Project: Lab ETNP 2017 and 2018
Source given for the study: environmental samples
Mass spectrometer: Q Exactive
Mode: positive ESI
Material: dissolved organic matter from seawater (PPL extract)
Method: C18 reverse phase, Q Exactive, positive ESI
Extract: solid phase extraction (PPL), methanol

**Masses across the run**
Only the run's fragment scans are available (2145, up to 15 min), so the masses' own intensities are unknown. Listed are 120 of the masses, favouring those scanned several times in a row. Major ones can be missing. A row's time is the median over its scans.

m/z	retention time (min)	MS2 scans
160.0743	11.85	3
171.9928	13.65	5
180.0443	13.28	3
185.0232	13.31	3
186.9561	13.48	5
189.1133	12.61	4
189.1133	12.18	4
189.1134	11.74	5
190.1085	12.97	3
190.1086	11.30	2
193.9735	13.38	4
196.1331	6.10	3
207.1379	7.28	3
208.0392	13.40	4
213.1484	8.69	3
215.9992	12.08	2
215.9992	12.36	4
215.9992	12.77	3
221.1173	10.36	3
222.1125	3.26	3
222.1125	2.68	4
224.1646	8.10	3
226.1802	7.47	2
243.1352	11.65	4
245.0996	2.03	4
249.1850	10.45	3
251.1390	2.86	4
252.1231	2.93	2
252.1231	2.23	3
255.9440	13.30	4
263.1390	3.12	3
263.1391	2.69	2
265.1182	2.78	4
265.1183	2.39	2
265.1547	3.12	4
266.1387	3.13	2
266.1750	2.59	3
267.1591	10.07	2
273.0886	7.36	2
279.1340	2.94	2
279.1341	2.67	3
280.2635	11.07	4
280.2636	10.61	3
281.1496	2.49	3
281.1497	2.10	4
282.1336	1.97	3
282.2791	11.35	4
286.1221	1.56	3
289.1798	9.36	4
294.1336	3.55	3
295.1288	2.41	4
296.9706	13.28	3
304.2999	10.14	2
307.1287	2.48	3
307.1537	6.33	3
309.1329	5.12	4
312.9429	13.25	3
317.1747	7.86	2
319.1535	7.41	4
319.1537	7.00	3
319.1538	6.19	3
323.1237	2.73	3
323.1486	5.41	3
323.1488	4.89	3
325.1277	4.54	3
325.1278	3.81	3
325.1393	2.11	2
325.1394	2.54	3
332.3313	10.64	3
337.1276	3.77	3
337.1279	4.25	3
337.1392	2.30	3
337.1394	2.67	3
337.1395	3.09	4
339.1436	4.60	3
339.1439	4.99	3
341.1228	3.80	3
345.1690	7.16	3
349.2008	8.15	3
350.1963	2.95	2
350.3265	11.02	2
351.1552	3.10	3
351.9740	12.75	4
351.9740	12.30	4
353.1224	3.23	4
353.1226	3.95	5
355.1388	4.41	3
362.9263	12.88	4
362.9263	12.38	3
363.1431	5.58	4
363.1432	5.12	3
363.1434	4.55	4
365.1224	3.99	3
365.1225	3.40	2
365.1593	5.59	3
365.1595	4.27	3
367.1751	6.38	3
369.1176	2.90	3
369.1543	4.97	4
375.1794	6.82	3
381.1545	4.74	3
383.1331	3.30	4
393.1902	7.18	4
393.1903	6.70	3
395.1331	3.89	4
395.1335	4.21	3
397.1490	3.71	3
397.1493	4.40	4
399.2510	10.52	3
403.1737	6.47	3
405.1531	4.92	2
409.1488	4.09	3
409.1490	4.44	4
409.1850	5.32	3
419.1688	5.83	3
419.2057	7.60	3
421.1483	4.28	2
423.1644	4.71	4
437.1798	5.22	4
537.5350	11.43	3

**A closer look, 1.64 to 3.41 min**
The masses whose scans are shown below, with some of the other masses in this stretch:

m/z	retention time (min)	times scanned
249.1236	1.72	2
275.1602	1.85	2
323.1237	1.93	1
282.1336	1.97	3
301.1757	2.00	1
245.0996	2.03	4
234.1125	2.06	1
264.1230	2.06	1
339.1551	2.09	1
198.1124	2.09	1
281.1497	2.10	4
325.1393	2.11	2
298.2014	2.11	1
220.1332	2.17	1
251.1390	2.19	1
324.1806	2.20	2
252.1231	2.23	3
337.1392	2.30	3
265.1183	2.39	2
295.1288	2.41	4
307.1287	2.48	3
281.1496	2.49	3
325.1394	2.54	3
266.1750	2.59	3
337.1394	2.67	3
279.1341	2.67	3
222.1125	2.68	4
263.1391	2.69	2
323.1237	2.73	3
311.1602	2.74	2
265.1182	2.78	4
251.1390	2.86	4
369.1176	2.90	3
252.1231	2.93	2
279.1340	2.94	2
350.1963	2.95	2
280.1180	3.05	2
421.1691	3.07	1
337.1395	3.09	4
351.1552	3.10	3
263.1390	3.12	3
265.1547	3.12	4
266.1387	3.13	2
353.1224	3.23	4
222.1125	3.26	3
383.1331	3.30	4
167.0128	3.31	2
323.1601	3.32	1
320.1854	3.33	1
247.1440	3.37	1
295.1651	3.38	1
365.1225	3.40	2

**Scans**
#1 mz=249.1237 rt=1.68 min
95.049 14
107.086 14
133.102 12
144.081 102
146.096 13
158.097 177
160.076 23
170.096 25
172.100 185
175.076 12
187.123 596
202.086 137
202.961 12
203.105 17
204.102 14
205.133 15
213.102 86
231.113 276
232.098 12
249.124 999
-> C13H17N2O3+; most likely C13H16N2O3 as [M+H]+. No structure assigned. Estimated probability 0.89.
Annotated peaks: 249.124: precursor; 231.113: C13H15N2O2+; 213.102: C13H13N2O+; 202.086: C12H12NO2+; 187.123: C12H15N2+; 172.100: C11H12N2+•; 170.096: C12H12N+; 158.097: C11H12N+; 144.081: C10H10N+

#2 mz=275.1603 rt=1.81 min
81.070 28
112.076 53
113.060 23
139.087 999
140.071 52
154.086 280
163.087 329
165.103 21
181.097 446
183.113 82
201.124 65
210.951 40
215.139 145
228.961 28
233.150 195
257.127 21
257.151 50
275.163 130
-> Ion formula C12H23N2O5+; adduct and structure open. Estimated probability 0.95.
Annotated peaks: 275.163: precursor; 233.150: C10H21N2O4+; 215.139: C10H19N2O3+; 201.124: C9H17N2O3+; 183.113: C9H15N2O2+; 181.097: C9H13N2O2+; 163.087: C9H11N2O+; 154.086: C8H12NO2+; 140.071: C7H10NO2+; 139.087: C7H11N2O+; 112.076: C6H10NO+

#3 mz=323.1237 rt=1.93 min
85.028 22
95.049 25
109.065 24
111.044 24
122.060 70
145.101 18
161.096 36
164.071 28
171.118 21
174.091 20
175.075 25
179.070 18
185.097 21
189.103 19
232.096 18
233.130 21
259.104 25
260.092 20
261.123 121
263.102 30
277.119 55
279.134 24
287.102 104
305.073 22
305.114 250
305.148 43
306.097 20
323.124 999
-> Ion formula C15H19N2O6+; adduct and structure open. Estimated probability 1.00.
Annotated peaks: 323.124: precursor; 306.097: C15H16NO6+; 305.114: C15H17N2O5+; 287.102: C15H15N2O4+; 279.134: C14H19N2O4+; 277.119: C14H17N2O4+; 263.102: C13H15N2O4+; 261.123: C14H17N2O3+; 260.092: C14H14NO4+; 185.097: C13H13O+; 179.070: C10H11O3+; 175.075: C11H11O2+; 174.091: C11H12NO+; 171.118: C13H15+; 164.071: C9H10NO2+; 161.096: C11H13O+; 122.060: C7H8NO+; 111.044: C6H7O2+; 109.065: C7H9O+; 95.049: C6H7O+; 85.028: C4H5O2+

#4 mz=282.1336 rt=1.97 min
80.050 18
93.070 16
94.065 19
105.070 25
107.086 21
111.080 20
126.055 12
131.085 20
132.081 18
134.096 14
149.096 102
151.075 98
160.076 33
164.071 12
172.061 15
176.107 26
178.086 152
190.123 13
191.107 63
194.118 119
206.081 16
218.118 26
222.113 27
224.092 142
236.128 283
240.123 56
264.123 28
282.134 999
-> C14H20NO5+; most likely C14H19NO5 as [M+H]+. No structure assigned. Estimated probability 0.96.
Ranked candidates for C14H19NO5 [M+H]+: CC(=O)C=CC=C(C)C1CNC(C(=O)O)C1CC(=O)O (in silico): 0.22; other: 0.78
Annotated peaks: 282.134: precursor; 264.123: C14H18NO4+; 240.123: C12H18NO4+; 236.128: C13H18NO3+; 224.092: C11H14NO4+; 222.113: C12H16NO3+; 218.118: C13H16NO2+; 206.081: C11H12NO3+; 194.118: C11H16NO2+; 191.107: C12H15O2+; 190.123: C12H16NO+; 178.086: C10H12NO2+; 176.107: C11H14NO+; 172.061: C7H10NO4+; 164.071: C9H10NO2+; 160.076: C10H10NO+; 151.075: C9H11O2+; 149.096: C10H13O+; 134.096: C9H12N+; 132.081: C9H10N+; 131.085: C10H11+; 126.055: C6H8NO2+; 111.080: C7H11O+; 107.086: C8H11+; 105.070: C8H9+; 94.065: C6H8N+; 93.070: C7H9+; 80.050: C5H6N+

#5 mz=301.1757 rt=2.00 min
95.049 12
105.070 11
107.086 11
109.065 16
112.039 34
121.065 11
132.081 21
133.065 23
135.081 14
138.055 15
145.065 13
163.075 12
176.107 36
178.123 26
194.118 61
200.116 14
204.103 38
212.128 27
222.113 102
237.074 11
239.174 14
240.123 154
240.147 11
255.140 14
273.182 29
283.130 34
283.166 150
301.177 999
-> Ion formula C14H25N2O5+; adduct and structure open. Estimated probability 0.94.
Annotated peaks: 301.177: precursor; 283.166: C14H23N2O4+; 240.123: C12H18NO4+; 222.113: C12H16NO3+; 212.128: C11H18NO3+; 204.103: C12H14NO2+; 194.118: C11H16NO2+; 178.123: C11H16NO+; 176.107: C11H14NO+; 163.075: C10H11O2+; 145.065: C10H9O+; 138.055: C7H8NO2+; 135.081: C9H11O+; 133.065: C9H9O+; 132.081: C9H10N+; 121.065: C8H9O+; 112.039: C5H6NO2+; 109.065: C7H9O+; 107.086: C8H11+; 105.070: C8H9+; 95.049: C6H7O+

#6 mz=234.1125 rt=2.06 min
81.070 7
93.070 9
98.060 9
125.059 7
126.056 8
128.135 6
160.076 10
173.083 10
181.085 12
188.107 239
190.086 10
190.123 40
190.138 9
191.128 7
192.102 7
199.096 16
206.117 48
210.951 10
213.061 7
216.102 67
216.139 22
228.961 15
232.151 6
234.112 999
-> Ion formula C13H16NO3+; adduct and structure open. Estimated probability 1.00.
Annotated peaks: 234.112: precursor; 216.102: C13H14NO2+; 206.117: C12H16NO2+; 190.123: C12H16NO+; 190.086: C11H12NO2+; 188.107: C12H14NO+; 160.076: C10H10NO+

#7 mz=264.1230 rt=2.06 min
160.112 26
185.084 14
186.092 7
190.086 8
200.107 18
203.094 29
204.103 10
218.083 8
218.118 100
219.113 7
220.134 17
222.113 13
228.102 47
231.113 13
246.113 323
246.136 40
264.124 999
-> Ion formula C14H18NO4+; adduct and structure open. Estimated probability 1.00.
Annotated peaks: 264.124: precursor; 246.113: C14H16NO3+; 228.102: C14H14NO2+; 222.113: C12H16NO3+; 220.134: C13H18NO2+; 218.118: C13H16NO2+; 200.107: C13H14NO+; 160.112: C11H14N+

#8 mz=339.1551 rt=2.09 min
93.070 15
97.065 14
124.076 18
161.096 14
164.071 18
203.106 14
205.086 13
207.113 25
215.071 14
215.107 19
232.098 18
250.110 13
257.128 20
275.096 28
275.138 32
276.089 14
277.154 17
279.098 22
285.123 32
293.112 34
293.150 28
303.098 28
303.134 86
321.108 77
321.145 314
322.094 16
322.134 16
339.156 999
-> Tentative composition C16H23N2O6+. Estimated probability 0.64.
Annotated peaks: 339.156: precursor; 321.145: C16H21N2O5+; 303.134: C16H19N2O4+; 293.150: C15H21N2O4+; 285.123: C16H17N2O3+; 279.098: C13H15N2O5+; 277.154: C15H21N2O3+; 257.128: C15H17N2O2+; 232.098: C13H14NO3+; 215.107: C14H15O2+; 215.071: C13H11O3+; 207.113: C11H15N2O2+; 205.086: C12H13O3+; 203.106: C13H15O2+; 164.071: C9H10NO2+; 161.096: C11H13O+; 124.076: C7H10NO+; 97.065: C6H9O+; 93.070: C7H9+

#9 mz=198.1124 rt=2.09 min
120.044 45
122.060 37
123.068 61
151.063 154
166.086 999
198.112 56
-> C10H16NO3+; most likely C10H15NO3 as [M+H]+. No structure assigned. Estimated probability 0.98.
Annotated peaks: 198.112: precursor; 166.086: C9H12NO2+; 151.063: C8H9NO2+•; 120.044: C7H6NO+

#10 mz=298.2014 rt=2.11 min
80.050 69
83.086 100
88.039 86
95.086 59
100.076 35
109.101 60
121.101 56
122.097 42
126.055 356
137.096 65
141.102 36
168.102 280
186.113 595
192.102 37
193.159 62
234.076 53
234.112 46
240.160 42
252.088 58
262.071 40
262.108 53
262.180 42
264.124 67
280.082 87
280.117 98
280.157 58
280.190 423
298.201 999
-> Ion formula C16H28NO4+; adduct and structure open. Estimated probability 1.00.
Annotated peaks: 298.201: precursor; 280.190: C16H26NO3+; 262.180: C16H24NO2+; 240.160: C13H22NO3+; 193.159: C13H21O+; 186.113: C9H16NO3+; 168.102: C9H14NO2+; 137.096: C9H13O+; 126.055: C6H8NO2+; 122.097: C8H12N+; 121.101: C9H13+; 109.101: C8H13+; 100.076: C5H10NO+; 95.086: C7H11+; 88.039: C3H6NO2+; 83.086: C6H11+; 80.050: C5H6N+

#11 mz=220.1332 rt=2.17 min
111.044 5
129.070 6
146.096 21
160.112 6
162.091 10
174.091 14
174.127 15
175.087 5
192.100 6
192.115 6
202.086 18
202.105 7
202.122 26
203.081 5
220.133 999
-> Ion formula C13H18NO2+; adduct and structure open. Estimated probability 1.00.
Annotated peaks: 220.133: precursor; 202.122: C13H16NO+; 192.115: C12H16O2+•; 174.127: C12H16N+; 174.091: C11H12NO+; 162.091: C10H12NO+; 160.112: C11H14N+; 146.096: C10H12N+; 129.070: C10H9+; 111.044: C6H7O2+

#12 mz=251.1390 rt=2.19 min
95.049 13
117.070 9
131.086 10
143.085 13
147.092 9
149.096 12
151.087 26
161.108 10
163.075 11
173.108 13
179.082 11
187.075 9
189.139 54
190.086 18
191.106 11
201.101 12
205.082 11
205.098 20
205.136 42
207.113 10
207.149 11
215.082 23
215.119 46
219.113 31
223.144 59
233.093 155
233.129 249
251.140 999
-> Ion formula C13H19N2O3+; adduct and structure open. Estimated probability 0.95.
Annotated peaks: 251.140: precursor; 233.129: C13H17N2O2+; 223.144: C12H19N2O2+; 219.113: C12H15N2O2+; 215.119: C13H15N2O+; 207.149: C12H19N2O+; 205.098: C11H13N2O2+; 201.101: C12H13N2O+; 191.106: C12H15O2+; 190.086: C11H12NO2+; 189.139: C12H17N2+; 179.082: C9H11N2O2+; 173.108: C11H13N2+; 163.075: C10H11O2+; 151.087: C8H11N2O+; 149.096: C10H13O+; 143.085: C11H11+; 95.049: C6H7O+

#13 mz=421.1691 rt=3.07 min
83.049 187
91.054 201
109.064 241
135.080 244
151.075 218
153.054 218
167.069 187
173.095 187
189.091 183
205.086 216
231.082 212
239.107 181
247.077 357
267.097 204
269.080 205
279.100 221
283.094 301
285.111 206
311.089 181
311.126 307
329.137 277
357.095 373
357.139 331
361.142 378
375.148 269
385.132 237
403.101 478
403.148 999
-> Fragments with one fitting formula: 109.064 C7H9O+, 91.054 C7H7+, 83.049 C5H7O+. Often a marker: 91.054 (benzyl or tropylium); isomers are possible. Formula: undetermined. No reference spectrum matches.

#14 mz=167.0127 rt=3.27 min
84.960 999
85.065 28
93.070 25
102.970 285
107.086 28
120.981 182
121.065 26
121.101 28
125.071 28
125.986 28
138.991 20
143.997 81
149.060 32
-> Likely inorganic or metal-containing ion. Estimated probability 0.80.

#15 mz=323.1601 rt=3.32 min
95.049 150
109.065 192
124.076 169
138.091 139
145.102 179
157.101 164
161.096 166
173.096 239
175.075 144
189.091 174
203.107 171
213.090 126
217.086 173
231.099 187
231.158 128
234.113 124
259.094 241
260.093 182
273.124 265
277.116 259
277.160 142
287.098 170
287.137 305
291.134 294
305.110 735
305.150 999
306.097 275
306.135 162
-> Neutral losses: H2O to 305.150, CH4O to 291.134. Fragments with one fitting formula: 157.101 C12H13+, 138.091 C8H12NO+, 124.076 C7H10NO+, 109.065 C7H9O+, 95.049 C6H7O+. Formula: undetermined. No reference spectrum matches.

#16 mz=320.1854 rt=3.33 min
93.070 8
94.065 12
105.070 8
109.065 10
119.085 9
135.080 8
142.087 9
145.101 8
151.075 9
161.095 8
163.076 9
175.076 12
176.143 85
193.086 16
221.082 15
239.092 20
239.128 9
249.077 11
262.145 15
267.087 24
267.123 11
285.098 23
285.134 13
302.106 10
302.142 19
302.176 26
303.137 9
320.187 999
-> Tentative composition C18H26NO4+. A better scan would help confirm this. Estimated probability 0.79.
Annotated peaks: 320.187: precursor; 239.128: C13H19O4+; 221.082: C12H13O4+; 193.086: C11H13O3+; 176.143: C12H18N+; 175.076: C11H11O2+; 163.076: C10H11O2+; 161.095: C11H13O+; 151.075: C9H11O2+; 142.087: C7H12NO2+; 135.080: C9H11O+; 119.085: C9H11+; 109.065: C7H9O+; 105.070: C8H9+; 94.065: C6H8N+; 93.070: C7H9+

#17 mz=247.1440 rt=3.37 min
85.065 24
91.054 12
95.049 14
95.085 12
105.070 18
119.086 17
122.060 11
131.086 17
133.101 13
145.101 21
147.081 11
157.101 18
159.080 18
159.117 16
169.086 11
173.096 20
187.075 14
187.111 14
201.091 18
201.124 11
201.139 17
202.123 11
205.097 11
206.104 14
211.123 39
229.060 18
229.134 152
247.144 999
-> Tentative composition C14H19N2O2+. Estimated probability 0.84.
Annotated peaks: 247.144: precursor; 229.134: C14H17N2O+; 211.123: C14H15N2+; 205.097: C11H13N2O2+; 202.123: C13H16NO+; 201.139: C13H17N2+; 201.091: C13H13O2+; 187.111: C13H15O+; 187.075: C12H11O2+; 173.096: C12H13O+; 159.117: C12H15+; 159.080: C11H11O+; 157.101: C12H13+; 147.081: C10H11O+; 131.086: C10H11+; 122.060: C7H8NO+; 119.086: C9H11+; 105.070: C8H9+; 95.085: C7H11+; 95.049: C6H7O+; 91.054: C7H7+; 85.065: C5H9O+

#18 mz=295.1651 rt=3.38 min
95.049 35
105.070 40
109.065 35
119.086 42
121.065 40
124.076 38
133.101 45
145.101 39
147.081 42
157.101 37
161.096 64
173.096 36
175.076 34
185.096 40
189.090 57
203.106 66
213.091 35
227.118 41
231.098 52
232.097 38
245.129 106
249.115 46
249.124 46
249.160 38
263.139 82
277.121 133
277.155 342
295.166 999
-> Tentative composition C15H23N2O4+. Estimated probability 0.67.
Annotated peaks: 295.166: precursor; 277.155: C15H21N2O3+; 263.139: C14H19N2O3+; 249.160: C14H21N2O2+; 249.124: C13H17N2O3+; 245.129: C14H17N2O2+; 232.097: C13H14NO3+; 227.118: C14H15N2O+; 213.091: C14H13O2+; 203.106: C13H15O2+; 189.090: C12H13O2+; 185.096: C13H13O+; 175.076: C11H11O2+; 173.096: C12H13O+; 161.096: C11H13O+; 157.101: C12H13+; 147.081: C10H11O+; 124.076: C7H10NO+; 121.065: C8H9O+; 119.086: C9H11+; 109.065: C7H9O+; 105.070: C8H9+; 95.049: C6H7O+

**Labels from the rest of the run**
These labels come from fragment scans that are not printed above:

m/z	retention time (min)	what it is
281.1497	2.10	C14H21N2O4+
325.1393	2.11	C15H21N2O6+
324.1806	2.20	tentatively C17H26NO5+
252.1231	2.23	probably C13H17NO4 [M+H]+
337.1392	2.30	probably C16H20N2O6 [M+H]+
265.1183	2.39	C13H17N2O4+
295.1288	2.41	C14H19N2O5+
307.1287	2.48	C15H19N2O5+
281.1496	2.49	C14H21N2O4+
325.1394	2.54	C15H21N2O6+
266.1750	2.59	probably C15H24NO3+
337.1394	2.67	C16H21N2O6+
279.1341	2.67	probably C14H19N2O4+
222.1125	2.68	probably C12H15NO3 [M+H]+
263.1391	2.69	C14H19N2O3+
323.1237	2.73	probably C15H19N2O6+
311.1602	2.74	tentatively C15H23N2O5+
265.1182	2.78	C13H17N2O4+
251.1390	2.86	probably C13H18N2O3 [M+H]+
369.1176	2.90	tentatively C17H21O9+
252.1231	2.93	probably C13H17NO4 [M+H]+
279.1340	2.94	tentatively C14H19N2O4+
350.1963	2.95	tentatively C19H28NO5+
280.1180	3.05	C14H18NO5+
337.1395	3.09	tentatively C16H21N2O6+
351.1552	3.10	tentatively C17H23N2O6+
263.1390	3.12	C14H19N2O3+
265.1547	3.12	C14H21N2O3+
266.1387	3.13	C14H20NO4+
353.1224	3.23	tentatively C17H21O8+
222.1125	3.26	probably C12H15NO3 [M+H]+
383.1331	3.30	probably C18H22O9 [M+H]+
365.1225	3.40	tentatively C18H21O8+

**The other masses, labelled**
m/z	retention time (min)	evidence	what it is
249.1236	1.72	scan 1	probably C13H16N2O3 [M+H]+
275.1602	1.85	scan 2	C12H23N2O5+
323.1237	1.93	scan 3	C15H19N2O6+
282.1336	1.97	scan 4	probably C14H19NO5 [M+H]+
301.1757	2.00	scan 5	C14H25N2O5+
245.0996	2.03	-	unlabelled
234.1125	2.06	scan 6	C13H16NO3+
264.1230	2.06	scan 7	C14H18NO4+
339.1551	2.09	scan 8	tentatively C16H23N2O6+
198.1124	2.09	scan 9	probably C10H15NO3 [M+H]+
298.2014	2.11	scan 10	C16H28NO4+
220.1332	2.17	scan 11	C13H18NO2+
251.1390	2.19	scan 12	C13H19N2O3+
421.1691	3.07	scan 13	unlabelled
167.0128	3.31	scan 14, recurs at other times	probably an inorganic or metal-containing ion (perhaps background, or a peak's tail)
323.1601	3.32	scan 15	unlabelled
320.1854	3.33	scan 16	tentatively C18H26NO4+
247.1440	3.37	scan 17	tentatively C14H19N2O2+
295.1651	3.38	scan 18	tentatively C15H23N2O4+